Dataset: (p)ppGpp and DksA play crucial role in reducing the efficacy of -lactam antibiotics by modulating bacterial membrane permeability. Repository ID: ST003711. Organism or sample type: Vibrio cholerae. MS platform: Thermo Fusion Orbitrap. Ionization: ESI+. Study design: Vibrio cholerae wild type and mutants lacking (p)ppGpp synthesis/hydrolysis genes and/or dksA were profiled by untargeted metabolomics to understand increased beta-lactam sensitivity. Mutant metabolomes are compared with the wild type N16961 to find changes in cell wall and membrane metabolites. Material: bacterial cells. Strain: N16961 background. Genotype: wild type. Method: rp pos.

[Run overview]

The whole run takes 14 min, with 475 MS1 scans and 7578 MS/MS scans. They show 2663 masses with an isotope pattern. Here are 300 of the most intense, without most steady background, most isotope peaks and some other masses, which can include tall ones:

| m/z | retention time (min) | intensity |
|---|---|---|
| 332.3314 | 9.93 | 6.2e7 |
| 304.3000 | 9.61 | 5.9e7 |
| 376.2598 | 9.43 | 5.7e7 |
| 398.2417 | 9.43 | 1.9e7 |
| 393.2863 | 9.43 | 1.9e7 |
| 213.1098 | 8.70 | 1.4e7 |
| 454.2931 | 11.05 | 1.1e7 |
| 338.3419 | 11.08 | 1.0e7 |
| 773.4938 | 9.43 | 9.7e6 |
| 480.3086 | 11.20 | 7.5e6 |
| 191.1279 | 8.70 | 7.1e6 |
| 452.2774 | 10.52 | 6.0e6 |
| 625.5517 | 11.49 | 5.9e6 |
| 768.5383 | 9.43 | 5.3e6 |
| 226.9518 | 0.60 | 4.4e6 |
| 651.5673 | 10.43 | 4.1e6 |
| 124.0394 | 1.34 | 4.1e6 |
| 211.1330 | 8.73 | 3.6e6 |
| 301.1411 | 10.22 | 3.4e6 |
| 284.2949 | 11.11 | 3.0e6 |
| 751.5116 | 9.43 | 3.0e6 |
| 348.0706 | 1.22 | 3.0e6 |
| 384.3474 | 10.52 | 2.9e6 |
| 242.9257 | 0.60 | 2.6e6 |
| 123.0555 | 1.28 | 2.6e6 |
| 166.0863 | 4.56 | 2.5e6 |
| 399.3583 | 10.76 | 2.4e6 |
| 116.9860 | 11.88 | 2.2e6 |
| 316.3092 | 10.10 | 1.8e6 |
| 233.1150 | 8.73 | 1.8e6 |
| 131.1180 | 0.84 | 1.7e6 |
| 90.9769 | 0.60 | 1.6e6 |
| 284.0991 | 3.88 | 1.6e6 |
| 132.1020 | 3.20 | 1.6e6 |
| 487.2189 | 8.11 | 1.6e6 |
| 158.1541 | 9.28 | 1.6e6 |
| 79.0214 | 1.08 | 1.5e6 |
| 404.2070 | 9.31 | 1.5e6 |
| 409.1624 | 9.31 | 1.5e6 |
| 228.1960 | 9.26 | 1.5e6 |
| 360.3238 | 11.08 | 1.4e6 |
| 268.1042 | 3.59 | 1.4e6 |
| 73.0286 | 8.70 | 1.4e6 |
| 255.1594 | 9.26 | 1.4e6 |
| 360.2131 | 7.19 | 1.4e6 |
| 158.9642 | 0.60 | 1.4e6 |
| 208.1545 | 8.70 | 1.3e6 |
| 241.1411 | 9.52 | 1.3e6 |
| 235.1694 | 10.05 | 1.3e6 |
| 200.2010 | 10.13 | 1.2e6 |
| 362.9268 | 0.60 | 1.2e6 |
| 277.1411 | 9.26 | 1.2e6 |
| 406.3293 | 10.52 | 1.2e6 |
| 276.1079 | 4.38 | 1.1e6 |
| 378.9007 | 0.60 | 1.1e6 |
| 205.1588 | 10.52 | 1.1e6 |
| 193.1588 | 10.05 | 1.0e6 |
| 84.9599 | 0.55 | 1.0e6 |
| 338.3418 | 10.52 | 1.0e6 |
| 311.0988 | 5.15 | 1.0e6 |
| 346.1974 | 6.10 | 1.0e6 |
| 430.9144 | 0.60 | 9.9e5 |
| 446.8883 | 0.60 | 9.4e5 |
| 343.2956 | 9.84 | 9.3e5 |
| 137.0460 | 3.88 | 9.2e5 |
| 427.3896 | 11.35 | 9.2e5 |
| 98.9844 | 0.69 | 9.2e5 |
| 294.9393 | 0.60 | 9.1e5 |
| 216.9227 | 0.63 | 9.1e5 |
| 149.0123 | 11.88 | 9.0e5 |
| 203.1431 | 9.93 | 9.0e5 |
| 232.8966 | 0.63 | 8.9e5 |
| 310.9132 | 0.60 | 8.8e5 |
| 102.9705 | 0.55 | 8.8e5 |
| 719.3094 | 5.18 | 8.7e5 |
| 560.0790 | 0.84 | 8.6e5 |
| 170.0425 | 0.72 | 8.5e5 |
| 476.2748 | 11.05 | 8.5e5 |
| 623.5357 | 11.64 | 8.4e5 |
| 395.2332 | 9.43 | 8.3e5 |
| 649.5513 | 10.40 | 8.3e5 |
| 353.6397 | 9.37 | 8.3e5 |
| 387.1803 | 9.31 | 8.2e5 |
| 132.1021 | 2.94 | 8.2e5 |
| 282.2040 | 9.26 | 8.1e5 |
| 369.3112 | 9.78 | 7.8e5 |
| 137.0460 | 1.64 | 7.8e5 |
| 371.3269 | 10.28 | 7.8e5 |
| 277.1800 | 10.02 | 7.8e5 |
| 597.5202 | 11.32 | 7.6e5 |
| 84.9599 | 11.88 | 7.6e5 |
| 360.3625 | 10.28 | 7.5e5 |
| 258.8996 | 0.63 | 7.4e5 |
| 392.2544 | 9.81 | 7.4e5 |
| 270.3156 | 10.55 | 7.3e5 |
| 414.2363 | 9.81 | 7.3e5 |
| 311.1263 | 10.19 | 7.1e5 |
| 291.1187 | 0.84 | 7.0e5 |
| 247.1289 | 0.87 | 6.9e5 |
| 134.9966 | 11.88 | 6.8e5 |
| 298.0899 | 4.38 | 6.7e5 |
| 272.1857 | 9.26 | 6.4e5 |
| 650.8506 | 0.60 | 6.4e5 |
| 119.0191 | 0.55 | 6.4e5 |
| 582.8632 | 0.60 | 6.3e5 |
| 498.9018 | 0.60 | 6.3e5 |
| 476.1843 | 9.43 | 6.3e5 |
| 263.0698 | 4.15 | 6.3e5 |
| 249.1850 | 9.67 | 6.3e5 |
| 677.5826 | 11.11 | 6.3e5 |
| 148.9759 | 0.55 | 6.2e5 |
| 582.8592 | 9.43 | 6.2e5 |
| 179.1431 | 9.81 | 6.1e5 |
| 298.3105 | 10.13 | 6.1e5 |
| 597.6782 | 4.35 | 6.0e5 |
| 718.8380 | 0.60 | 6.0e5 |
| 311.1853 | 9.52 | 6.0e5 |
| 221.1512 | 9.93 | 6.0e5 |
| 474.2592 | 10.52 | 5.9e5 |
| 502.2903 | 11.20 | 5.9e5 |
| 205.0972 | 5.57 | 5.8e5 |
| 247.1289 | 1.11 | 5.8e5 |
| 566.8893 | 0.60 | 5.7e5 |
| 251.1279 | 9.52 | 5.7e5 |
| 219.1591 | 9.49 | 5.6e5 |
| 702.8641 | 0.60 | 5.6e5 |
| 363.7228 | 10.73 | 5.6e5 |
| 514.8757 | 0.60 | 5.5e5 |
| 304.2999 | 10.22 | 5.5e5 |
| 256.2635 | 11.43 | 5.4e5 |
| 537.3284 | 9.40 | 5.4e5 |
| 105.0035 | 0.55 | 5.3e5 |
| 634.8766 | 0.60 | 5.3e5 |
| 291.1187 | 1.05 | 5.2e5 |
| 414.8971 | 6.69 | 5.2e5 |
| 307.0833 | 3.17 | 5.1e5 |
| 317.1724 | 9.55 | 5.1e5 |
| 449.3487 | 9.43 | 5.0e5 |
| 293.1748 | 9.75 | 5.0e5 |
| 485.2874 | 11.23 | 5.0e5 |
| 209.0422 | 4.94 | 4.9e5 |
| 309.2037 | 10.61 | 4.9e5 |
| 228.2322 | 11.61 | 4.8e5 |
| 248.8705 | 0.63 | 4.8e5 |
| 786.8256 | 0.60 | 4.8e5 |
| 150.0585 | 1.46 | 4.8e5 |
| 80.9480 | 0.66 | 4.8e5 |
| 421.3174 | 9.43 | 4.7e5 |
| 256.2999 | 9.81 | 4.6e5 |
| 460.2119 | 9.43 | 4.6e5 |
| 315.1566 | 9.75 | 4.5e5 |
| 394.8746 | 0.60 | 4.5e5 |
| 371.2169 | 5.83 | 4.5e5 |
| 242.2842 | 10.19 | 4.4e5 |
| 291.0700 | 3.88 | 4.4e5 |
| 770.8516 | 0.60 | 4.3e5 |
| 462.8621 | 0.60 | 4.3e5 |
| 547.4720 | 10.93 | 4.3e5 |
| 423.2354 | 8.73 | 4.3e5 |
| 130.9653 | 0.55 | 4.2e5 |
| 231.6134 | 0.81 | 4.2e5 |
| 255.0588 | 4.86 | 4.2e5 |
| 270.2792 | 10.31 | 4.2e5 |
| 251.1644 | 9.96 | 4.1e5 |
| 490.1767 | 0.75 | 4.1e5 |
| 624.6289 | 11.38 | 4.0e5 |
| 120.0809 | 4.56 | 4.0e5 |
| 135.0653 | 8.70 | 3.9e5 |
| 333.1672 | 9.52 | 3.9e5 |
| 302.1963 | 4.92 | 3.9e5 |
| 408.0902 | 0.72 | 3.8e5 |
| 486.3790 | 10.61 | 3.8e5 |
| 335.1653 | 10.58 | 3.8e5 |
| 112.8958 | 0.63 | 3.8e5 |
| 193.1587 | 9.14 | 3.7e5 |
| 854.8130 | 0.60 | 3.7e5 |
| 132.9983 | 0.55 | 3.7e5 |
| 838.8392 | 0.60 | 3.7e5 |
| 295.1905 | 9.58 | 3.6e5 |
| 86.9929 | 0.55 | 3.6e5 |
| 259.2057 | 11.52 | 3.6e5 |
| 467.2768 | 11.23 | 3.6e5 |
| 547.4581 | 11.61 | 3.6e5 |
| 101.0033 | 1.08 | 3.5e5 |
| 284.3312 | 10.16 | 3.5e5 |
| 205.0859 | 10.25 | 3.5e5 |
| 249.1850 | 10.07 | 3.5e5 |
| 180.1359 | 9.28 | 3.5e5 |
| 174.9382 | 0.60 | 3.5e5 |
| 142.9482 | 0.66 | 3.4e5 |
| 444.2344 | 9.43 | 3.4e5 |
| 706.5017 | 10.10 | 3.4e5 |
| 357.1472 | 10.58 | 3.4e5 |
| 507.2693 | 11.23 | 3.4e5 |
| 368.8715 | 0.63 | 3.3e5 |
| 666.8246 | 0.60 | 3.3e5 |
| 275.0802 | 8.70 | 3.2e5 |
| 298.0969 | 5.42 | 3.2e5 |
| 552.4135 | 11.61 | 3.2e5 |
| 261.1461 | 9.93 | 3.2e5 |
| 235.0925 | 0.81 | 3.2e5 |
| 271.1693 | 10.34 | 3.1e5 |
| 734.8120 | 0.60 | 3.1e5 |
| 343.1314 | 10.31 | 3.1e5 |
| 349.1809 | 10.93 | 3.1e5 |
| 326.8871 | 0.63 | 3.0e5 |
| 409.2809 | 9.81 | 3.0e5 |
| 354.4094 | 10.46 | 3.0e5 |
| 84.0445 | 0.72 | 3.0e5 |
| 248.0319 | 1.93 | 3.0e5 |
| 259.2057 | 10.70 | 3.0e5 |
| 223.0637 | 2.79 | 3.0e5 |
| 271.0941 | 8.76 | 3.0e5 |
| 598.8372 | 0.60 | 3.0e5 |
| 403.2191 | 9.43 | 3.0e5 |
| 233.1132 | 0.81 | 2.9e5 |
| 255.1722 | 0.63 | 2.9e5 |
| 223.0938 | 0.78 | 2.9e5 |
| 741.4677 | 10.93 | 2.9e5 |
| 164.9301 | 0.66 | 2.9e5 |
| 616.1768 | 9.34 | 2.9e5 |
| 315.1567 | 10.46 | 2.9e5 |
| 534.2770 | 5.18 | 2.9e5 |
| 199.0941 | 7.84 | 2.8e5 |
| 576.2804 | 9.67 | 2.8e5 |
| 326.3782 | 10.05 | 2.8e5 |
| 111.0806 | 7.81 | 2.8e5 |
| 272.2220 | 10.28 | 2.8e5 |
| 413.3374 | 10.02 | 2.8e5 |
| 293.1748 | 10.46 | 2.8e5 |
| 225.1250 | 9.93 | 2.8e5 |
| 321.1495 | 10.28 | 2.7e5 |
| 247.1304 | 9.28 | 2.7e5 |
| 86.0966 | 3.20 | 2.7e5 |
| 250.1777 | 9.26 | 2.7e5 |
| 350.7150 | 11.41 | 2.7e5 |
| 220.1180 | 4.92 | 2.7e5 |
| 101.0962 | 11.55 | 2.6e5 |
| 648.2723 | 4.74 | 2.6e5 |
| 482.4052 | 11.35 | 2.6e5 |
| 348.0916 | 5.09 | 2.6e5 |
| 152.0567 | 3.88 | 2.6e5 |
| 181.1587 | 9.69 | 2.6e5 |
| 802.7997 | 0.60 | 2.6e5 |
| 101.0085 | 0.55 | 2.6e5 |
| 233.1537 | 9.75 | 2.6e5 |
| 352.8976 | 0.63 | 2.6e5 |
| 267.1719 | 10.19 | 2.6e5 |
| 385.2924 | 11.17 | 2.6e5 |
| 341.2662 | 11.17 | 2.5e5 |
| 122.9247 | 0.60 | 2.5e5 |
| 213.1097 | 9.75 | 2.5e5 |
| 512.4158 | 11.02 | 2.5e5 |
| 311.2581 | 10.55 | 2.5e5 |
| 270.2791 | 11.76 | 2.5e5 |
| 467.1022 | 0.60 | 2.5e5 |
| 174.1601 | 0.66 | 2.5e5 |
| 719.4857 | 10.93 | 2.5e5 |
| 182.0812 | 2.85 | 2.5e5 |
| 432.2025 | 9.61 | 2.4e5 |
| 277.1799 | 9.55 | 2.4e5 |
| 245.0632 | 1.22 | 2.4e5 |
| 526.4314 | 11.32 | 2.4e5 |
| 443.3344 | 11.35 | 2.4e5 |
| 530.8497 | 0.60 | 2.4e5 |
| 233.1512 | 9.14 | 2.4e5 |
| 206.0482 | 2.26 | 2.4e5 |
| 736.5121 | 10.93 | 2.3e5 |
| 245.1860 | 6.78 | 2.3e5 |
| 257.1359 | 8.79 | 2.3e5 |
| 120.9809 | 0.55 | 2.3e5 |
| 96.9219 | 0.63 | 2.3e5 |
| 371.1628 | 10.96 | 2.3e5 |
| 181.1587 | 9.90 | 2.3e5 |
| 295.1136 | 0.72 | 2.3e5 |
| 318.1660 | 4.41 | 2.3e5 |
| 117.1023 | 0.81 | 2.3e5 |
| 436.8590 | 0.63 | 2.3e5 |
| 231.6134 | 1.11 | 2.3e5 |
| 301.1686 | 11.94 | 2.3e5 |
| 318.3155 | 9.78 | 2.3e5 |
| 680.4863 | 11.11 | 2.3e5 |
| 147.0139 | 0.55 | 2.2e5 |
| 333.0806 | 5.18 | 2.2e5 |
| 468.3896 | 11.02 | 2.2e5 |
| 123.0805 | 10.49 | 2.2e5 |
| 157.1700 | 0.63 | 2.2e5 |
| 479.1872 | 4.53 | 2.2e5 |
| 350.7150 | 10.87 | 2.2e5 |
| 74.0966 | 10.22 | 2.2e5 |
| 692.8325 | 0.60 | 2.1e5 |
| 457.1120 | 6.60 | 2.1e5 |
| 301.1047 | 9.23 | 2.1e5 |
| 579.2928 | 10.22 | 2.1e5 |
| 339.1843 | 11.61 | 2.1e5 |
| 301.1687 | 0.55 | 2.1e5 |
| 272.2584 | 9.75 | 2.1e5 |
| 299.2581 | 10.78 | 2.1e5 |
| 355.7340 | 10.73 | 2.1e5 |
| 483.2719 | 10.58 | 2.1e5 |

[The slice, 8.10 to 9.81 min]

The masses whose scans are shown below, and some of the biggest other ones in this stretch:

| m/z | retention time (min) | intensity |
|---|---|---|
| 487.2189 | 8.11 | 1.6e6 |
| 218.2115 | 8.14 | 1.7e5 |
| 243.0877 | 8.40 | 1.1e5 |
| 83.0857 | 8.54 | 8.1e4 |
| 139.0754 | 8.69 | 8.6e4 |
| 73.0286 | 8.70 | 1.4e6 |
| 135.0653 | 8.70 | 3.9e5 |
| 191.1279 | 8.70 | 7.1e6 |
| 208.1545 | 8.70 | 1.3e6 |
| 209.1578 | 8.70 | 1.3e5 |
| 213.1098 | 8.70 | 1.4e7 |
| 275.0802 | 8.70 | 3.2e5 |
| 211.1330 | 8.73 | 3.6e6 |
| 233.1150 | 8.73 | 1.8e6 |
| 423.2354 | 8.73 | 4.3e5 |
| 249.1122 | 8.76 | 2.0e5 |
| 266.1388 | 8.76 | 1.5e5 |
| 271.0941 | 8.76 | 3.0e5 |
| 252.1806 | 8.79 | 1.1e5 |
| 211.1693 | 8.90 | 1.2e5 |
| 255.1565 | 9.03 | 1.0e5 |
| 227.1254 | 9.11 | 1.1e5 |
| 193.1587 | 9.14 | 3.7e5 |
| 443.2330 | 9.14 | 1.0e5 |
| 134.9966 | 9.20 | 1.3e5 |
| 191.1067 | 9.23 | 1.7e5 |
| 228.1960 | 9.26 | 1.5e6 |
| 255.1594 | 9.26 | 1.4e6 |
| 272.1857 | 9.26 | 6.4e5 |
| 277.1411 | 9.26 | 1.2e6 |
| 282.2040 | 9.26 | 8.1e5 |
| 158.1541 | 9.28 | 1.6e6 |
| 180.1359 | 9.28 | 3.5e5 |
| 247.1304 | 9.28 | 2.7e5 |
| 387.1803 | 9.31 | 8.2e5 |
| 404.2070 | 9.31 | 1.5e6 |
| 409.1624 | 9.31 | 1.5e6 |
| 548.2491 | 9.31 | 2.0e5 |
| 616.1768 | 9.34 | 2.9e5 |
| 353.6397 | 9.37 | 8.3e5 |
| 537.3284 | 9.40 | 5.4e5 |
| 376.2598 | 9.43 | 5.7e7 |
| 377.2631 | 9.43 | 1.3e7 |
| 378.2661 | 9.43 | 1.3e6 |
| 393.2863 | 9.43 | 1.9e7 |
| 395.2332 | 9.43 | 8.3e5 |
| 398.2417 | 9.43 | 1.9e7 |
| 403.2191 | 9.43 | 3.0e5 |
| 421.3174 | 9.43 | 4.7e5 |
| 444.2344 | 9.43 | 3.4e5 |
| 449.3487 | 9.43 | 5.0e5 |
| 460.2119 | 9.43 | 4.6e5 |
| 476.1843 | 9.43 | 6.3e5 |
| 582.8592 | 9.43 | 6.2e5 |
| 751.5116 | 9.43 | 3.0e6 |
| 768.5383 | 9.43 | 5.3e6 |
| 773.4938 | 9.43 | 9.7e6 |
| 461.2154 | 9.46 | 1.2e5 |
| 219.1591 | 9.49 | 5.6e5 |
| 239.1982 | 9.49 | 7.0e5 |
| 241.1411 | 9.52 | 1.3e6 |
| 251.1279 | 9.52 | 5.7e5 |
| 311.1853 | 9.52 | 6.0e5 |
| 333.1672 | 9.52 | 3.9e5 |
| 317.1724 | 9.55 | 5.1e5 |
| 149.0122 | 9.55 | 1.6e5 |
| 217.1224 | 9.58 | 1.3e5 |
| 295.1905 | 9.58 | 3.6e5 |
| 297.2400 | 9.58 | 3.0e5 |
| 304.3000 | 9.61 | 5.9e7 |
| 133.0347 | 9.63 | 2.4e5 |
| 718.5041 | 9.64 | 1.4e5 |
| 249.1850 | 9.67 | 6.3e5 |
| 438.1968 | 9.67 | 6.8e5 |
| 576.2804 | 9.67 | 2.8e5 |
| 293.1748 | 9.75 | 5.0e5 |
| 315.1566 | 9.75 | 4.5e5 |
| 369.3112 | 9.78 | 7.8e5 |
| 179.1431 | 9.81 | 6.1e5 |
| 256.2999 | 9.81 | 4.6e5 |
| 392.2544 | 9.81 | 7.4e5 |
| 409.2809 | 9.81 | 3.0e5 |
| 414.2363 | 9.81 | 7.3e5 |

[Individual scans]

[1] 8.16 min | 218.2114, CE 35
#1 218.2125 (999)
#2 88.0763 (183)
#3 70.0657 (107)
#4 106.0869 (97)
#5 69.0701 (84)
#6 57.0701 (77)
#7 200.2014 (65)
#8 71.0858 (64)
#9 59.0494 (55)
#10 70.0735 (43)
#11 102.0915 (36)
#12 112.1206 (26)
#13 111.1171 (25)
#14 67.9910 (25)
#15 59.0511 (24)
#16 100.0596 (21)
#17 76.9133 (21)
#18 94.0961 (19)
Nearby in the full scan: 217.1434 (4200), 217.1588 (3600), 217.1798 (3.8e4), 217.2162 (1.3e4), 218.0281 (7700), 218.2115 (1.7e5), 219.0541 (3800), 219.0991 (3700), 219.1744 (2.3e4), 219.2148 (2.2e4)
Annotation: Peaks explained: 106.0869 C4H12NO2+, 88.0763 C4H10NO+, 70.0657 C4H8N+, 69.0701 C5H9+. Composition C12H28NO2+; not identified further. Likely class: Organonitrogen compounds.

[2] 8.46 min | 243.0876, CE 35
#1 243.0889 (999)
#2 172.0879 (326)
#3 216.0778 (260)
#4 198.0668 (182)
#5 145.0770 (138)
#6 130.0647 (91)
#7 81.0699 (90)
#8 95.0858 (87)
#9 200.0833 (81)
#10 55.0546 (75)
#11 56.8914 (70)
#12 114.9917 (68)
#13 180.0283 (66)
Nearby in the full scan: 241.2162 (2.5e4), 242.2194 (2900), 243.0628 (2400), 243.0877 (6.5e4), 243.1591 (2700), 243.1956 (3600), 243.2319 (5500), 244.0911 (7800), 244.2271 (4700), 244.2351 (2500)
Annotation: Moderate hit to lumichrome, n1c2cc(C)c(C)cc2nc2nc(O)nc(O)c12; C12H10N4O2 as [M+H]+. The formula is firmer than the structure. Class: Organoheterocyclic compounds / Pteridines and derivatives.

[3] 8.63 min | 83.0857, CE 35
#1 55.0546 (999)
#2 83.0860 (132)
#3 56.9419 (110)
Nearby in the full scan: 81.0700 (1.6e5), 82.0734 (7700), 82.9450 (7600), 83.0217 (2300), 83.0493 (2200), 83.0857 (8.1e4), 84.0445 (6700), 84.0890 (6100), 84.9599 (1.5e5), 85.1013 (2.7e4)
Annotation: Composition C6H11+; not identified further.

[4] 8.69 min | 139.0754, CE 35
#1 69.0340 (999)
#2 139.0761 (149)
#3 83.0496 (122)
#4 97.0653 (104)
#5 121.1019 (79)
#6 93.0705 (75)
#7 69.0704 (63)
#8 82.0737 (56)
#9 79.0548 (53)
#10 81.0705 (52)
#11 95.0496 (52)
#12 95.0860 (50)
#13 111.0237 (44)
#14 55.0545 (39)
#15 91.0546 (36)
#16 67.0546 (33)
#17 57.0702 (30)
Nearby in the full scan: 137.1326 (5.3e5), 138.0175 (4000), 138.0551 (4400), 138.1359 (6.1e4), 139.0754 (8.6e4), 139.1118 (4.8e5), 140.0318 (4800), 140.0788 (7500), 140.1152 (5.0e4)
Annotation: Composition C8H11O2+; not identified further.

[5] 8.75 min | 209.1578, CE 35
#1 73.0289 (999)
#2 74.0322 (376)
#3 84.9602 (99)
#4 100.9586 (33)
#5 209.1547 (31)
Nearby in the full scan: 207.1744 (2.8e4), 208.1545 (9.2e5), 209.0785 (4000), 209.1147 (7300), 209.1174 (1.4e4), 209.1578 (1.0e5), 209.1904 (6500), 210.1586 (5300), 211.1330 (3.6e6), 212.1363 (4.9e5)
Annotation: [M+NH4]+ of C9H18O4; best candidate, uncertain: 2-(2-butoxyethoxy)ethyl formate, CCCCOCCOCCOC=O. Likely class: Carboxylic acids and derivatives. What was isolated is the M+1 isotope of that ion.

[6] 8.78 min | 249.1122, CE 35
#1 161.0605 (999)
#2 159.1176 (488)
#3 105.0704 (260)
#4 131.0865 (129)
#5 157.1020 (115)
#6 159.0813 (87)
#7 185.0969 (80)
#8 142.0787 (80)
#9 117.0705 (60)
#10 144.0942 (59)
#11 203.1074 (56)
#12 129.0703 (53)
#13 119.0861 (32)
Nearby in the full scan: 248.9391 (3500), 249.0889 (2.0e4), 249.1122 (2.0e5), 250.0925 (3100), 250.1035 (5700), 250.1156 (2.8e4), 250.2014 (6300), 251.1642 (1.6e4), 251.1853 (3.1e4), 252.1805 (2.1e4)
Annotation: Assigned product ions: 161.0605 C10H9O2+, 159.1176 C12H15+, 105.0704 C8H9+. Likely formula C14H16O4 ([M+H]+, ion C14H17O4+).

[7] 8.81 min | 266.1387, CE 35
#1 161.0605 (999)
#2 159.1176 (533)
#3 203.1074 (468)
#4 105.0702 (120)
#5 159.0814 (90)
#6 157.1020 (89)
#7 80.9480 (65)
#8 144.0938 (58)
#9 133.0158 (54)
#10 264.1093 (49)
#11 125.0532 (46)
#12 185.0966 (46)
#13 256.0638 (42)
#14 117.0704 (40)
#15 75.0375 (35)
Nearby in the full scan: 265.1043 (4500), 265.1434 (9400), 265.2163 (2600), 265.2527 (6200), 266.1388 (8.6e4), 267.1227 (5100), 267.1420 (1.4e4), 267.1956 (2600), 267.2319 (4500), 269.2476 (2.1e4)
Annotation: Elutes with scan 6, and the two masses fit one molecule, C14H16O4, as [M+H]+ there and [M+NH4]+ here. That would make the ion C14H20NO4+.

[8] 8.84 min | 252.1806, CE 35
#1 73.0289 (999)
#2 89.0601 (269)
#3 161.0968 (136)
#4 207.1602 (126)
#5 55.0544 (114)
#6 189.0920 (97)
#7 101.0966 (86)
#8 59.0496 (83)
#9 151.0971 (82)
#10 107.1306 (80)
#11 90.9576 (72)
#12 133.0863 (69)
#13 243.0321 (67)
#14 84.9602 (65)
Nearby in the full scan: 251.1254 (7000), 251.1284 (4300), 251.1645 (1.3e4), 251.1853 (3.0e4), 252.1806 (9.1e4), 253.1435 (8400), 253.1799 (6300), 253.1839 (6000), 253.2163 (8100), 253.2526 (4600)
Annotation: [M+NH4]+ of C11H22O5; best candidate, uncertain: 2-[2-(2-butoxyethoxy)ethoxy]ethyl formate, CCCCOCCOCCOCCOC=O. Likely class: Carboxylic acids and derivatives.
Ranked candidates for C11H22O5 [M+NH4]+: 2-[2-(2-butoxyethoxy)ethoxy]ethyl formate, CCCCOCCOCCOCCOC=O (0.69); not listed (0.31)

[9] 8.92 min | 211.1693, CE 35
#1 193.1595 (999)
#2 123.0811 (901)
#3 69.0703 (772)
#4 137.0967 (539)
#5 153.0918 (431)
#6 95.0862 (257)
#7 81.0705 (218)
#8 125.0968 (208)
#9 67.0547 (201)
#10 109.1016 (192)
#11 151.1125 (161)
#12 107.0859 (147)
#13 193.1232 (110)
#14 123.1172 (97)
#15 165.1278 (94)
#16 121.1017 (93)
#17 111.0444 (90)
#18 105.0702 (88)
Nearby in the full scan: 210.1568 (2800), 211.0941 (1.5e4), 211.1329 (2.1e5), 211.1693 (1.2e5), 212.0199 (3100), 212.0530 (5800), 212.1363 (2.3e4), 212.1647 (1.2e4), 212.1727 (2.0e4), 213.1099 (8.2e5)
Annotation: Likely formula C13H22O2 ([M+H]+, ion C13H23O2+).

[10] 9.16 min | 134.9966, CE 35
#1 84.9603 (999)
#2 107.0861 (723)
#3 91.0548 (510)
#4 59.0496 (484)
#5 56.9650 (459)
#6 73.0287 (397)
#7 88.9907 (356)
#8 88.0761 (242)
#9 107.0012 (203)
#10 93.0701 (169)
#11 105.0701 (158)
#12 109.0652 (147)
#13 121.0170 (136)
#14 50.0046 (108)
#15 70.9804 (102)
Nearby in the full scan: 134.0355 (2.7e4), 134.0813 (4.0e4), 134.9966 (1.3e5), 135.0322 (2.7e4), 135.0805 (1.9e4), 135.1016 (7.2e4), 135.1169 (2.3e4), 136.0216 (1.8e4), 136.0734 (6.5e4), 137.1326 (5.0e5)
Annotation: Likely metal adduct ion. A better scan would help confirm this. The spectrum may be mixed.

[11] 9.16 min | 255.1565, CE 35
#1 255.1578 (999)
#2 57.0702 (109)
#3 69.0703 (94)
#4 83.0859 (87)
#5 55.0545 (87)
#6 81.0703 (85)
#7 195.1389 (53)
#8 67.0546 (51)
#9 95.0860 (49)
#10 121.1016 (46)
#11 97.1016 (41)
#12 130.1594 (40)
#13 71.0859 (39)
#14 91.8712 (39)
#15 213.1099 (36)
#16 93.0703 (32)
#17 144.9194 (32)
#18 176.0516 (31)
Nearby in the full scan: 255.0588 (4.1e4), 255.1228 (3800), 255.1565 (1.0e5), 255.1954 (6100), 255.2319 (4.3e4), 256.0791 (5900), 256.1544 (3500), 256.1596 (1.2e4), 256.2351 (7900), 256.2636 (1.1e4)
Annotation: Likely formula C12H24O4 ([M+Na]+, ion C12H24NaO4+). A better scan would help confirm this. The spectrum may be mixed.

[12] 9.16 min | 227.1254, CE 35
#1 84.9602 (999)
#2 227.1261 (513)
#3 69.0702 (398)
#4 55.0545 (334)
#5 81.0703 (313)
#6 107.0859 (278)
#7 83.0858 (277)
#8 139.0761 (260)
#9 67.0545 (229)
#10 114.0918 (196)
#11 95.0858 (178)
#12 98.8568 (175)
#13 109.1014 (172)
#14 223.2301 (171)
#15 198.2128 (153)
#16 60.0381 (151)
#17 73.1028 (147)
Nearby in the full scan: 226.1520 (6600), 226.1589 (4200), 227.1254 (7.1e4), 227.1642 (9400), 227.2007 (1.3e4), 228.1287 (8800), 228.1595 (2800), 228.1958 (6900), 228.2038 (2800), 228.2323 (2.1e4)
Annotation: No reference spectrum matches. No confident formula. Small ions: 83.0858 C6H11+, 69.0702 C5H9+, 55.0545 C4H7+.

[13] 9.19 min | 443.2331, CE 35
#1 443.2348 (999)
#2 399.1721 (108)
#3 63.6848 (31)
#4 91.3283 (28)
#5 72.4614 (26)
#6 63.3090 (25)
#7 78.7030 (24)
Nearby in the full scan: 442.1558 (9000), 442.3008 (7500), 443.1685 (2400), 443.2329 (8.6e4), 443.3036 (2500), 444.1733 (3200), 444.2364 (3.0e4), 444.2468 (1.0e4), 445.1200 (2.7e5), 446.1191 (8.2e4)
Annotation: Composition C28H31N2O3+; not identified further. A better scan would help confirm this.

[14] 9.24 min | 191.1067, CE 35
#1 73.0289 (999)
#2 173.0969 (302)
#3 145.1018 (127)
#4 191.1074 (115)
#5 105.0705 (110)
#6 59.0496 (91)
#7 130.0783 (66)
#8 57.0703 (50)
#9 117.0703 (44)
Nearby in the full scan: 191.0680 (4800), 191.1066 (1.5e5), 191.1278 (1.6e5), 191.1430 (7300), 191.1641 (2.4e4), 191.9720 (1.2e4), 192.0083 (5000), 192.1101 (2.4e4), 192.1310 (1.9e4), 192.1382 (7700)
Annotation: Composition C12H15O2+; not identified further.

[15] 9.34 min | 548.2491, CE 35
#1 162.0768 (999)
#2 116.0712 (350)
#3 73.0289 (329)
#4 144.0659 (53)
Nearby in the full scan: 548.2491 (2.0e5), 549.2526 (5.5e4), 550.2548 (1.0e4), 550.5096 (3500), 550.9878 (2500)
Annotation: The ion is best explained as C28H38NO10+.

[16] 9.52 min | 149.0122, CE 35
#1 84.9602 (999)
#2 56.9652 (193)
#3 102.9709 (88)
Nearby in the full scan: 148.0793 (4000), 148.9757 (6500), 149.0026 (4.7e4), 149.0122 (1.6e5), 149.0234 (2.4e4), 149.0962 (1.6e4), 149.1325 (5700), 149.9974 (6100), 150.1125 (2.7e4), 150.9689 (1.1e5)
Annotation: Reads as calcium adduct ion (CaC3H9O4+).

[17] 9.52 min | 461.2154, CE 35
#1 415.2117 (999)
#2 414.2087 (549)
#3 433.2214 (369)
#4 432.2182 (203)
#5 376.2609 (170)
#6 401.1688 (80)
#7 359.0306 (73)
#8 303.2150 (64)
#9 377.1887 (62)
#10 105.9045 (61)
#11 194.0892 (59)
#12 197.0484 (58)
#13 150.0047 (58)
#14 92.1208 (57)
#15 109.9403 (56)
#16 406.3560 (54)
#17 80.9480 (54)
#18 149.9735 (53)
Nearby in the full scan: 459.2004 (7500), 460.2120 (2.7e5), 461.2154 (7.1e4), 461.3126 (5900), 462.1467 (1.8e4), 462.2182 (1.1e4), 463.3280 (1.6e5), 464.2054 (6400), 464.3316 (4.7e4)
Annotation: Tentative composition C28H30NO5+. What was isolated is the M+1 isotope of that ion.

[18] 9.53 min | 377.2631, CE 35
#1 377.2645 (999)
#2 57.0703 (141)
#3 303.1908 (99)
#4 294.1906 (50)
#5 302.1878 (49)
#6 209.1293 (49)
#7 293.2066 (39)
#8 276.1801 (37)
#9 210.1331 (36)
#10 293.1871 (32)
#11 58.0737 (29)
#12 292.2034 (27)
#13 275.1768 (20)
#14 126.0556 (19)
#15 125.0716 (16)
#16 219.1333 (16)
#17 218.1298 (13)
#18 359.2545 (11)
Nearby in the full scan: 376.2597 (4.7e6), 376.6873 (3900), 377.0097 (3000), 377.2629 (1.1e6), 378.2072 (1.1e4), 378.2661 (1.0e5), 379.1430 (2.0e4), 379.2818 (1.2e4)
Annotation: [M+H]+ of C21H33N3O3; best candidate, uncertain: CC(C)(C)C(=O)Nc1cc(NC(=O)C(C)(C)C)cc(NC(=O)C(C)(C)C)c1. Likely class: Benzene and substituted derivatives. What was isolated is the M+1 isotope of that ion.

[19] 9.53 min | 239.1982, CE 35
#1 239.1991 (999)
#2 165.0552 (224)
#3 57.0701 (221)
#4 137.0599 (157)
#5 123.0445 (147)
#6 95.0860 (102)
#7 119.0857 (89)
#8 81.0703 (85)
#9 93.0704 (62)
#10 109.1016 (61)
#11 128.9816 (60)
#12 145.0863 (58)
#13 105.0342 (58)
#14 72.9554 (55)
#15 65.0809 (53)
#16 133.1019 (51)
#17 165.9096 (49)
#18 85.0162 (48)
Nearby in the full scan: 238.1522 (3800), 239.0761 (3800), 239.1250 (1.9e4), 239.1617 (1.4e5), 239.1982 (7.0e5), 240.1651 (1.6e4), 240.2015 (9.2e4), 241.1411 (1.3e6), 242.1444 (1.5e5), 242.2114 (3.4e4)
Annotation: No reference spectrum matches. No confident formula. Small ions: 57.0701 C4H9+.

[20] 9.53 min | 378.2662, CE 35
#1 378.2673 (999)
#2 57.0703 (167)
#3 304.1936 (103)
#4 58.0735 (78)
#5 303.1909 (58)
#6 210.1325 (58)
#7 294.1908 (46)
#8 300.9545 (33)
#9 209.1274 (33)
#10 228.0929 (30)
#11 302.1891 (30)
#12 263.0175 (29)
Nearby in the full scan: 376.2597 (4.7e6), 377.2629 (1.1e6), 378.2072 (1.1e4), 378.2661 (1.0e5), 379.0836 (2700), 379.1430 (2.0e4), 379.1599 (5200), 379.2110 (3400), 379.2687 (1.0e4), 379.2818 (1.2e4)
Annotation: Tentative composition C21H34N3O3+. What was isolated is the M+2 isotope of that ion.

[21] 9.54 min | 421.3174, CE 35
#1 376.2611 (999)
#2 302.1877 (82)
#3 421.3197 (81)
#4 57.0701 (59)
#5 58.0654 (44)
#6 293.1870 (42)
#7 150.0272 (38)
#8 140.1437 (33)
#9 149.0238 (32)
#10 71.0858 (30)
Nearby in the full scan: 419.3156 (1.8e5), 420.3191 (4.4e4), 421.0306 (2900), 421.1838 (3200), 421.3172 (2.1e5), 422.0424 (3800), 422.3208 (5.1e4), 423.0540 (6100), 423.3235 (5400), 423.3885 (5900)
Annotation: Tentative composition C23H41N4O3+.

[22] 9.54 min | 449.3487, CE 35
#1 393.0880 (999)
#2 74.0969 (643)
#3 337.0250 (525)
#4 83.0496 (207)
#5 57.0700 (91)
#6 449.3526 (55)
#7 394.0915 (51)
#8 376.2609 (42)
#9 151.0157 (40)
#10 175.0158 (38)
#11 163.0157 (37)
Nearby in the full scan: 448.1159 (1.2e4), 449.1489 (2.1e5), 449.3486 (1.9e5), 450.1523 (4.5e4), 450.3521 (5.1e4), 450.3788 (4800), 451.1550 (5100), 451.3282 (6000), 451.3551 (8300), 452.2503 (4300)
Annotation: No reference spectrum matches. No confident formula. Small ions: 83.0496 C5H7O+, 74.0969 C4H12N+, 57.0700 C4H9+. The spectrum may be mixed.

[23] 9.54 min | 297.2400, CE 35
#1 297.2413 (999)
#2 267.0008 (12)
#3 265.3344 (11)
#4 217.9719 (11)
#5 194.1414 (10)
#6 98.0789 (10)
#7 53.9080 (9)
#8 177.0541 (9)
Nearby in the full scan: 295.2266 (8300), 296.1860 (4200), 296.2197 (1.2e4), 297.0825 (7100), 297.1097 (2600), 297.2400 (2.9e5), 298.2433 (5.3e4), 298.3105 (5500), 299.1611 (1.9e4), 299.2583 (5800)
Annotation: Composition C16H34NaO3+; not identified further. This ion alone may not settle the call.

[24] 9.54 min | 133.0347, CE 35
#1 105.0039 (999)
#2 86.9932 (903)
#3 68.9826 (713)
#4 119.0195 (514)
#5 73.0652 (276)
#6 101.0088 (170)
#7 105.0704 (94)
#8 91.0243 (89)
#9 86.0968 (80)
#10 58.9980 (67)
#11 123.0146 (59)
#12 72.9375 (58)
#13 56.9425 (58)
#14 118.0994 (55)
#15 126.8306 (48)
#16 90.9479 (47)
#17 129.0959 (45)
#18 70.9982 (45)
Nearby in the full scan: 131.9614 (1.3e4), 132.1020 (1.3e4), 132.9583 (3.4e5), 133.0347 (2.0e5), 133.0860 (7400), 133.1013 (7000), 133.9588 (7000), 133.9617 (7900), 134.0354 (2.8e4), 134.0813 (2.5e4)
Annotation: Reads as magnesium adduct ion (MgC3H9O4+). The spectrum may be mixed.

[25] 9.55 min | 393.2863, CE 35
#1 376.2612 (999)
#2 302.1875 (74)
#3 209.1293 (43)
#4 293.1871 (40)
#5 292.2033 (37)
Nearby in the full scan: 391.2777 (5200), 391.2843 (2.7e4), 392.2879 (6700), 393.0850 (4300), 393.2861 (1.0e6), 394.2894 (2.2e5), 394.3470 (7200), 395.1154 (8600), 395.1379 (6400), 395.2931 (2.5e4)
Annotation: Peaks explained: 376.2612 C21H34N3O3+, 209.1293 C11H17N2O2+. [M+NH4]+ of C21H33N3O3; best candidate, uncertain: CC(C)(C)C(=O)Nc1cc(NC(=O)C(C)(C)C)cc(NC(=O)C(C)(C)C)c1. Likely class: Benzene and substituted derivatives.
Ranked candidates for C21H33N3O3 [M+NH4]+: CC(C)(C)C(=O)Nc1cc(NC(=O)C(C)(C)C)cc(NC(=O)C(C)(C)C)c1 (0.66); N-[3,5-bis(2-methylbutanoylamino)phenyl]-2-methylbutanamide, CCC(C)C(=O)Nc1cc(NC(=O)C(C)CC)cc(NC(=O)C(C)CC)c1 (0.05); not listed (0.29)

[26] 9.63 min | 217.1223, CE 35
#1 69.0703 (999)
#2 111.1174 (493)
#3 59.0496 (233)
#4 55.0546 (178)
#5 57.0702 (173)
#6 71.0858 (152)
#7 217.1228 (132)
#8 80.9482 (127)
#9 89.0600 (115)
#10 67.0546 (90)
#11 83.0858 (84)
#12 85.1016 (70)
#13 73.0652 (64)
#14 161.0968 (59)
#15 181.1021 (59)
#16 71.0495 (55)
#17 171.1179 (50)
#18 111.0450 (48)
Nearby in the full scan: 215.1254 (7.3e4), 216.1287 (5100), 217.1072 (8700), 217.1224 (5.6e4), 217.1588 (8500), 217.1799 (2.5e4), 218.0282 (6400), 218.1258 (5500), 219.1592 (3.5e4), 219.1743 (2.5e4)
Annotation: Composition C14H17O2+; not identified further.

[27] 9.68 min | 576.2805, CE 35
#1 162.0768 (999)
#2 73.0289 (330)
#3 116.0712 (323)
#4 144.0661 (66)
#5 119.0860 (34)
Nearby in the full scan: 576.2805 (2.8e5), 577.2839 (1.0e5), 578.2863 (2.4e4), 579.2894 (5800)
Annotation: Level 4: C30H42NO10+.

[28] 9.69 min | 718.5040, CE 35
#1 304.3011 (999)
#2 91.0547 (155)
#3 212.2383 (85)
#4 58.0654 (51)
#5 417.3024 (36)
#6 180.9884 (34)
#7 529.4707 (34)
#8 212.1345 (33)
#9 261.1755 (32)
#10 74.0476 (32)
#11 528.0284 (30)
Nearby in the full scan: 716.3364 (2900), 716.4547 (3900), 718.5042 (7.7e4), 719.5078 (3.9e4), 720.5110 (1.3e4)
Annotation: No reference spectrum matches. No confident formula. Small ions: 91.0547 C7H7+, 58.0654 C3H8N+.

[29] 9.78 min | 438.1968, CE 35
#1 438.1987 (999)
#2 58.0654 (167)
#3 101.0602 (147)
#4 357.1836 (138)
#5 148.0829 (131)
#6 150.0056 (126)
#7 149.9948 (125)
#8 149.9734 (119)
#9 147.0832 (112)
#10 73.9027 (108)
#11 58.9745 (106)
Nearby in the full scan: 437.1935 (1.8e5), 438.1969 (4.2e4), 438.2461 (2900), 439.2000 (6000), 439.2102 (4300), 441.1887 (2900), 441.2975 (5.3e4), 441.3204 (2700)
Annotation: Tentative composition C24H30NaO6+. What was isolated is the M+1 isotope of that ion.

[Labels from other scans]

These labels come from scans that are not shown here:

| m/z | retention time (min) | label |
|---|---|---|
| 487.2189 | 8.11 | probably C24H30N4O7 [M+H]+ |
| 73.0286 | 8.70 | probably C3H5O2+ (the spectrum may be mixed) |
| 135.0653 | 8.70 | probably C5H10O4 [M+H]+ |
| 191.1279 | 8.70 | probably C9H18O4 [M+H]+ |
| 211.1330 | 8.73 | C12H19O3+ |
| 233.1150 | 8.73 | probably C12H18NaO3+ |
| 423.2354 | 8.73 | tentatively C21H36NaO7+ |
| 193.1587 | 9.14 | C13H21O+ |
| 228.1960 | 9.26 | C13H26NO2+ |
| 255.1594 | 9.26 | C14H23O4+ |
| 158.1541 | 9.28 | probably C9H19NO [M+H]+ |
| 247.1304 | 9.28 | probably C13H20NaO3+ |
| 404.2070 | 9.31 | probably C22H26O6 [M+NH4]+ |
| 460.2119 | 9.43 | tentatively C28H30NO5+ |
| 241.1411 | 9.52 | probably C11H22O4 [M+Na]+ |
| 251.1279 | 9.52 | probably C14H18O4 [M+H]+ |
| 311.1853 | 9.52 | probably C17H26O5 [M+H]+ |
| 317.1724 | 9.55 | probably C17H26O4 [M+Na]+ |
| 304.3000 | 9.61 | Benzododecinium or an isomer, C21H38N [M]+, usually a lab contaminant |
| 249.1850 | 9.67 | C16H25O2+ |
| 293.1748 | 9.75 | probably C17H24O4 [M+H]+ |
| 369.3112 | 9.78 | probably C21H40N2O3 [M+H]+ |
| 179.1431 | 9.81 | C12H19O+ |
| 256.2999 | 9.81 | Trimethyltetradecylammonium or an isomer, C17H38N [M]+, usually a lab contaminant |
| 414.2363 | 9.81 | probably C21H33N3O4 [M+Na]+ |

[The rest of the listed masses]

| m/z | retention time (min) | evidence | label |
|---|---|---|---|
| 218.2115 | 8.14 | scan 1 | C12H28NO2+ |
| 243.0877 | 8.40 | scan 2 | tentatively lumichrome or an isomer, C12H10N4O2 [M+H]+ |
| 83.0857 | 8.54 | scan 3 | C6H11+ |
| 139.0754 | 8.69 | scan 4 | C8H11O2+ |
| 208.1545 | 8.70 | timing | probably [M+NH4]+ of the molecule that gives 191.1279 (C9H18O4) |
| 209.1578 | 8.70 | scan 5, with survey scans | probably an isotope peak of 208.1545 |
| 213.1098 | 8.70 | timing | probably [M+Na]+ of the molecule that gives 191.1279 (C9H18O4) |
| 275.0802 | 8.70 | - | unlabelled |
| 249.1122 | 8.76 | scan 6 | probably C14H16O4 [M+H]+ |
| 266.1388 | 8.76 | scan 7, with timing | probably [M+NH4]+ of the molecule that gives 249.1122 (C14H16O4) |
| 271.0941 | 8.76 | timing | probably [M+Na]+ of the molecule that gives 249.1122 (C14H16O4) |
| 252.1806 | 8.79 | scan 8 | tentatively 2-[2-(2-butoxyethoxy)ethoxy]ethyl formate, C11H22O5 [M+NH4]+, usually a lab contaminant |
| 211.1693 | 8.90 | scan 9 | probably C13H22O2 [M+H]+ |
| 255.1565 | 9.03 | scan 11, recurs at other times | probably C12H24O4 [M+Na]+ (the spectrum may be mixed) (perhaps background, or a peak's tail) |
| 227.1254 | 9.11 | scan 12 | unlabelled |
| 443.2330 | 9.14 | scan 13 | probably C28H31N2O3+ |
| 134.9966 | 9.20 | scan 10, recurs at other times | probably a metal adduct ion (perhaps background, or a peak's tail) |
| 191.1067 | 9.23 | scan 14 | C12H15O2+ |
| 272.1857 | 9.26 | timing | probably [M+NH4]+ of the molecule that gives 255.1594 (C14H22O4) |
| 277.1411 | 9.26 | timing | probably [M+Na]+ of the molecule that gives 255.1594 (C14H22O4) |
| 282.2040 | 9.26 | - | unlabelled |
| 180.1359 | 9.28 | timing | probably [M+Na]+ of the molecule that gives 158.1541 (C9H19NO) |
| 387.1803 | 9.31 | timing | probably [M+H]+ of the molecule that gives 404.2070 (C22H26O6) |
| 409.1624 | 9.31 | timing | probably [M+Na]+ of the molecule that gives 404.2070 (C22H26O6) |
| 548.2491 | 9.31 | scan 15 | C28H38NO10+ |
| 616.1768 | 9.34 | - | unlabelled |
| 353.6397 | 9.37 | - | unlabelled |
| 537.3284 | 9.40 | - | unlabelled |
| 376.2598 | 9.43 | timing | probably [M+H]+ of the molecule that gives 393.2863 (C21H33N3O3), usually a lab contaminant |
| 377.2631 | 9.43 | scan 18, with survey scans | probably an isotope peak of 376.2598 |
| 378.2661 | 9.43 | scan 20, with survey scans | probably an isotope peak of 376.2598 |
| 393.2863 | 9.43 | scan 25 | tentatively CC(C)(C)C(=O)Nc1cc(NC(=O)C(C)(C)C)cc(NC(=O)C(C)(C)C)c1, C21H33N3O3 [M+NH4]+, usually a lab contaminant |
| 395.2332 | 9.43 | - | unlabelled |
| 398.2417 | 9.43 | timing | probably [M+Na]+ of the molecule that gives 393.2863 (C21H33N3O3), usually a lab contaminant |
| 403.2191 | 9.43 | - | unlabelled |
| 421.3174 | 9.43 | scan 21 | tentatively C23H41N4O3+ |
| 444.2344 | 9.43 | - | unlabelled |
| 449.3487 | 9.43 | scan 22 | unlabelled |
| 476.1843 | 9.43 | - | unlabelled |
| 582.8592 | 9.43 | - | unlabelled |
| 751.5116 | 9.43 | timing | probably [2M+H]+ of the molecule that gives 393.2863 (C21H33N3O3), usually a lab contaminant |
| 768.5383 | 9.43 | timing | probably [2M+NH4]+ of the molecule that gives 393.2863 (C21H33N3O3), usually a lab contaminant |
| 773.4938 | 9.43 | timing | probably [2M+Na]+ of the molecule that gives 393.2863 (C21H33N3O3), usually a lab contaminant |
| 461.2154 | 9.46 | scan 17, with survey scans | probably an isotope peak of 460.2119 |
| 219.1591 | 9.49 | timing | probably [M+H]+ of the molecule that gives 241.1411 (C11H22O4) |
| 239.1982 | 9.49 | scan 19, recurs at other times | unlabelled (perhaps background, or a peak's tail) |
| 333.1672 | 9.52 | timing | probably [M+Na]+ of the molecule that gives 311.1853 (C17H26O5) |
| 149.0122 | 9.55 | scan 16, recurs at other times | probably a calcium adduct ion (perhaps background, or a peak's tail) |
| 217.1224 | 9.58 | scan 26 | C14H17O2+ |
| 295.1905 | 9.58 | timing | probably [M+H]+ of the molecule that gives 317.1724 (C17H26O4) |
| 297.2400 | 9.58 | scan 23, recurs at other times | probably C16H34NaO3+ (perhaps background, or a peak's tail) |
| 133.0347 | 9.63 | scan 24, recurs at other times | probably a magnesium adduct ion (perhaps background, or a peak's tail) |
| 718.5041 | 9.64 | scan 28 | unlabelled |
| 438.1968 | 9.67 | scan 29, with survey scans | probably an isotope peak of 437.1937 |
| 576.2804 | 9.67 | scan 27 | C30H42NO10+ |
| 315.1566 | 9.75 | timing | probably [M+Na]+ of the molecule that gives 293.1748 (C17H24O4) |
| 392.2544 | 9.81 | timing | probably [M+H]+ of the molecule that gives 414.2363 (C21H33N3O4) |
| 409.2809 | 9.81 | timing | probably [M+NH4]+ of the molecule that gives 414.2363 (C21H33N3O4) |

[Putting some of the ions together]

- At 8.70 min, 3 masses probably come from one molecule, C9H18O4: 191.1279 [M+H]+, 213.1098 [M+Na]+ and 208.1545 [M+NH4]+.
- At 8.76 min, 3 masses probably come from one molecule, C14H16O4: 249.1122 [M+H]+, 271.0941 [M+Na]+ and 266.1388 [M+NH4]+.
- At 9.26 min, 3 masses probably come from one molecule, C14H22O4: 255.1594 [M+H]+, 277.1411 [M+Na]+ and 272.1857 [M+NH4]+.
- At 9.28 min, 2 masses probably come from one molecule, C9H19NO: 158.1541 [M+H]+ and 180.1359 [M+Na]+.
- At 9.31 min, 3 masses probably come from one molecule, C22H26O6: 404.2070 [M+NH4]+, 387.1803 [M+H]+ and 409.1624 [M+Na]+.
- At 9.43 min, 6 masses probably come from one molecule, tentatively CC(C)(C)C(=O)Nc1cc(NC(=O)C(C)(C)C)cc(NC(=O)C(C)(C)C)c1 (C21H33N3O3), usually a lab contaminant: 393.2863 [M+NH4]+, 376.2598 [M+H]+, 398.2417 [M+Na]+, 751.5116 [2M+H]+, 773.4938 [2M+Na]+ and 768.5383 [2M+NH4]+.
- At 9.52 min, 2 masses probably come from one molecule, C11H22O4: 241.1411 [M+Na]+ and 219.1591 [M+H]+.
- At 9.52 min, 2 masses probably come from one molecule, C17H26O5: 311.1853 [M+H]+ and 333.1672 [M+Na]+.
- At 9.55 min, 2 masses probably come from one molecule, C17H26O4: 317.1724 [M+Na]+ and 295.1905 [M+H]+.
- At 9.75 min, 2 masses probably come from one molecule, C17H24O4: 293.1748 [M+H]+ and 315.1566 [M+Na]+.
- At 9.81 min, 3 masses probably come from one molecule, C21H33N3O4: 414.2363 [M+Na]+, 392.2544 [M+H]+ and 409.2809 [M+NH4]+.